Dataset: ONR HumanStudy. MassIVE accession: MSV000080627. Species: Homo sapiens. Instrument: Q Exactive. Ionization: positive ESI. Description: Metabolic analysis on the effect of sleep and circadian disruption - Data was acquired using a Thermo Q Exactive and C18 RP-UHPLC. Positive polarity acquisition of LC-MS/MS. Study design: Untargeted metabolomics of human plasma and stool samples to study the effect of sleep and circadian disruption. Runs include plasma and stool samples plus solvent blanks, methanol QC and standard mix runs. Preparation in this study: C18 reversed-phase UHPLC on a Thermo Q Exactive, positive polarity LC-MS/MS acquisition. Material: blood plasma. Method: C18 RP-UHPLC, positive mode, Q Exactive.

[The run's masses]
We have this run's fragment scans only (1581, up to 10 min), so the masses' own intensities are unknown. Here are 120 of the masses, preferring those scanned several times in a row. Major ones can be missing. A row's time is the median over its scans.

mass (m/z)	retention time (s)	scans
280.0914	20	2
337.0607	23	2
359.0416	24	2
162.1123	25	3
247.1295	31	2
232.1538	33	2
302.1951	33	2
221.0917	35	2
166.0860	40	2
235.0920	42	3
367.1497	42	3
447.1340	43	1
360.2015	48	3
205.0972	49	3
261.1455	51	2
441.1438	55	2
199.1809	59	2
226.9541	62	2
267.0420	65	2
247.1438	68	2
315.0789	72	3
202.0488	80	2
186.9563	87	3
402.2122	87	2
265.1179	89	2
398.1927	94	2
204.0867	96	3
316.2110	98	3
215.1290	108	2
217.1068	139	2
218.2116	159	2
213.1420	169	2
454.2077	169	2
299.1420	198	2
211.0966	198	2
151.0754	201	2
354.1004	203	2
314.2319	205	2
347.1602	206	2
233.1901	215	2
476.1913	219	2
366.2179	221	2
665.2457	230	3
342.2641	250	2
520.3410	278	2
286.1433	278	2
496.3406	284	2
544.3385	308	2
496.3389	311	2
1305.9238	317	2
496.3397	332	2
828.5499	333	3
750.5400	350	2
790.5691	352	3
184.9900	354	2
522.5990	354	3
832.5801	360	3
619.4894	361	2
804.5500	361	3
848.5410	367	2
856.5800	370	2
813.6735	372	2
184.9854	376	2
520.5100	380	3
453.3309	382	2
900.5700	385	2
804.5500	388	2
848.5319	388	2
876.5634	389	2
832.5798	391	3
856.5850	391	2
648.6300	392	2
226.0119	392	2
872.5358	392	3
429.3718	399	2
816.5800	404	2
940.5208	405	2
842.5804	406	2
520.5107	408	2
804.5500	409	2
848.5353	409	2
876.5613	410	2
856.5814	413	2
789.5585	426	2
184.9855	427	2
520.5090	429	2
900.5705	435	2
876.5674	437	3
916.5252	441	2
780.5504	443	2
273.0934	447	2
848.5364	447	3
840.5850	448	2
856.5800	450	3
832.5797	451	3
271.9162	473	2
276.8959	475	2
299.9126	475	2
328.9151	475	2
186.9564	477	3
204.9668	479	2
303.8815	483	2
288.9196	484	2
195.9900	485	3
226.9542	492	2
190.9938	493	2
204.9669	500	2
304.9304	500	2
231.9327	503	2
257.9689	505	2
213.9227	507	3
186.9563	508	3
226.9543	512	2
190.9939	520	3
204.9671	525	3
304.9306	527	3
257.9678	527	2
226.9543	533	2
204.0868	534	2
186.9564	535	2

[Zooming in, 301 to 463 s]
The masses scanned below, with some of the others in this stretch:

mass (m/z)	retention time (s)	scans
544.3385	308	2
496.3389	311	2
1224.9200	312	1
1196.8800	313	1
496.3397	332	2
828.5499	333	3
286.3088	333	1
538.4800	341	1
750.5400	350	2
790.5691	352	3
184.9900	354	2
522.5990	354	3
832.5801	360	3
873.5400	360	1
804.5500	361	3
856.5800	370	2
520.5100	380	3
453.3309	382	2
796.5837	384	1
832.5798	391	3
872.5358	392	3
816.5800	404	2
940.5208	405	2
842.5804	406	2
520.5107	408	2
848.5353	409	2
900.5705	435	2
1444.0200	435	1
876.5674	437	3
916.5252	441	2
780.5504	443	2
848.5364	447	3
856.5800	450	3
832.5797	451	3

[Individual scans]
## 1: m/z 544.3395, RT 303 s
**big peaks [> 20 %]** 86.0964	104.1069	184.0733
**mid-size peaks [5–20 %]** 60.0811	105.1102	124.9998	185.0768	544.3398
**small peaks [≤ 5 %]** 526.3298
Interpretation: [M+H]+ of LPC 20:4, C28H50NO7P (rule-based lipid annotation). Double-bond position and branching are not determined.
Assigned peaks: 60.0811 C3H10N+ | 86.0964 C5H12N+ | 104.1069 C5H14NO+ | 124.9998 C2H6O4P+ | 184.0733 C5H15NO4P+ | 544.3398 precursor

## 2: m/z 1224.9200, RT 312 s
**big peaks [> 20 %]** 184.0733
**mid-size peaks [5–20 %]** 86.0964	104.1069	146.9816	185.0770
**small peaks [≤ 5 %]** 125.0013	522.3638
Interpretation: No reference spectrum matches. Formula: undetermined. Fragments with one fitting formula: 104.1069 C5H14NO+, 86.0964 C5H12N+.

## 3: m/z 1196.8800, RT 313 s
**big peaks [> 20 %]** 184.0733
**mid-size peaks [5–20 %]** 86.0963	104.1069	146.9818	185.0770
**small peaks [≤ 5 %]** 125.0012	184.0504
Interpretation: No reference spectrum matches. Formula: undetermined. Fragments with one fitting formula: 104.1069 C5H14NO+, 86.0963 C5H12N+.

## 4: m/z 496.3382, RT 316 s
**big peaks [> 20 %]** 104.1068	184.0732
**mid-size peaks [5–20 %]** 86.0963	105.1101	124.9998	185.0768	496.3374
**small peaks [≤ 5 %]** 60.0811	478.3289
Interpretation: [M+H]+ of LPC 16:0, C24H50NO7P (rule-based lipid annotation).
Assigned peaks: 60.0811 C3H10N+ | 86.0963 C5H12N+ | 104.1068 C5H14NO+ | 124.9998 C2H6O4P+ | 184.0732 C5H15NO4P+ | 478.3289 C24H49NO6P+ | 496.3374 precursor

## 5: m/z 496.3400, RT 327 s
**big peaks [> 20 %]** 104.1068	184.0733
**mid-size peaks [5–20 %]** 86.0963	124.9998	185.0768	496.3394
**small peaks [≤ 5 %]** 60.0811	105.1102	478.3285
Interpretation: Lipid: LPC 16:0 (C24H50NO7P, [M+H]+).
Assigned peaks: 60.0811 C3H10N+ | 86.0963 C5H12N+ | 104.1068 C5H14NO+ | 124.9998 C2H6O4P+ | 184.0733 C5H15NO4P+ | 478.3285 C24H49NO6P+ | 496.3394 precursor

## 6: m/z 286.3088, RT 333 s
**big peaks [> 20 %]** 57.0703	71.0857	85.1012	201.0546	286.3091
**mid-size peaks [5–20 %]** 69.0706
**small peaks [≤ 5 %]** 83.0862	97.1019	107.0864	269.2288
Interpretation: The ion is C18H40NO+. Confidence 1.00.
Assigned peaks: 57.0703 C4H9+ | 69.0706 C5H9+ | 71.0857 C5H11+ | 83.0862 C6H11+ | 85.1012 C6H13+ | 97.1019 C7H13+ | 286.3091 precursor

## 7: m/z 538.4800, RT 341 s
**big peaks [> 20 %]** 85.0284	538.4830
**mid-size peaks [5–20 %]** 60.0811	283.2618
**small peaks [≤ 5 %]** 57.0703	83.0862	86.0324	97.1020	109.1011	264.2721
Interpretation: The ion is C33H64NO4+. Confidence 0.98. Class: Fatty Acyls.
Assigned peaks: 57.0703 C4H9+ | 60.0811 C3H10N+ | 83.0862 C6H11+ | 85.0284 C4H5O2+ | 97.1020 C7H13+ | 109.1011 C8H13+ | 283.2618 C18H35O2+ | 538.4830 precursor

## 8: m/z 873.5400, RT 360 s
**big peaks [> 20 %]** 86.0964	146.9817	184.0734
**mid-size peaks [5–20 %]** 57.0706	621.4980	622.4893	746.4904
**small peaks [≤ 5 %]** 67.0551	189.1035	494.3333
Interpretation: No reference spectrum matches. Formula: undetermined. Fragments with one fitting formula: 86.0964 C5H12N+, 57.0706 C4H9+.

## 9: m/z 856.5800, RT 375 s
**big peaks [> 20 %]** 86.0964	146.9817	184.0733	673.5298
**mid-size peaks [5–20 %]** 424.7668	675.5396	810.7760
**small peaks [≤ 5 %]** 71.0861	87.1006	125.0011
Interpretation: The ion is C48H84NNaO8P+. Confidence 0.92. Class: Glycerophospholipids.
Assigned peaks: 71.0861 C5H11+ | 86.0964 C5H12N+ | 146.9817 C2H5NaO4P+

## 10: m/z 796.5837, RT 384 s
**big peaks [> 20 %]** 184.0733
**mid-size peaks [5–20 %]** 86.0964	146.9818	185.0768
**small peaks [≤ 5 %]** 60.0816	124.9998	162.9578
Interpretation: Best ion formula, uncertain: C45H83NO8P+.
Assigned peaks: 86.0964 C5H12N+ | 184.0733 C5H15NO4P+

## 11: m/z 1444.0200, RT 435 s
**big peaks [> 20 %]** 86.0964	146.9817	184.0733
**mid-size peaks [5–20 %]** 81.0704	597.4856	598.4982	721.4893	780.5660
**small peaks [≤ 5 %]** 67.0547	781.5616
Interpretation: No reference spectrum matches. Formula: undetermined. Fragments with one fitting formula: 86.0964 C5H12N+, 81.0704 C6H9+.

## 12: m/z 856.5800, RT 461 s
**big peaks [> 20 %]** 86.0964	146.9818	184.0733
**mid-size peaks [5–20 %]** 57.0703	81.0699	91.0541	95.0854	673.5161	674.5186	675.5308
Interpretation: The ion is C48H84NNaO8P+. Confidence 0.92. Class: Glycerophospholipids.
Assigned peaks: 57.0703 C4H9+ | 81.0699 C6H9+ | 86.0964 C5H12N+ | 91.0541 C7H7+ | 95.0854 C7H11+ | 146.9818 C2H5NaO4P+

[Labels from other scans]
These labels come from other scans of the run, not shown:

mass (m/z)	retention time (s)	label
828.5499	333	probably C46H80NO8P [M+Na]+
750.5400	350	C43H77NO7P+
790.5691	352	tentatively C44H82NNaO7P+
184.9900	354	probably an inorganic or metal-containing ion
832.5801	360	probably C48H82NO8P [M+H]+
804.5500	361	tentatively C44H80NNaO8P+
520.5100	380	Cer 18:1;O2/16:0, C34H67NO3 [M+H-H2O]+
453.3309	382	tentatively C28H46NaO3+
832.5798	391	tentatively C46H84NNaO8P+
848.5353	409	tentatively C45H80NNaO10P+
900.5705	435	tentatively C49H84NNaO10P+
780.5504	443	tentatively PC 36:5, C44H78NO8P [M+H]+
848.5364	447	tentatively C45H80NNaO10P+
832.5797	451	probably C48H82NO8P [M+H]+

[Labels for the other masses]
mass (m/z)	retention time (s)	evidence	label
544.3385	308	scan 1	LPC 20:4, C28H50NO7P [M+H]+
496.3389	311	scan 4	LPC 16:0, C24H50NO7P [M+H]+
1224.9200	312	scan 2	unassigned
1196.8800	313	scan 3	unassigned
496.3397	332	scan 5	LPC 16:0, C24H50NO7P [M+H]+
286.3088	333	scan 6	C18H40NO+
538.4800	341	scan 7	C33H64NO4+
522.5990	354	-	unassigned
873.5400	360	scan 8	unassigned
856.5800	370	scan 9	C48H84NNaO8P+
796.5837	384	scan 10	tentatively C45H83NO8P+
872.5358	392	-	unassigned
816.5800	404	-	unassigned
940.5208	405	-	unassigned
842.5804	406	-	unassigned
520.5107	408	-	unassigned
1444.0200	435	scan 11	unassigned
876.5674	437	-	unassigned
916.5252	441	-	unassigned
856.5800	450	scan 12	C48H84NNaO8P+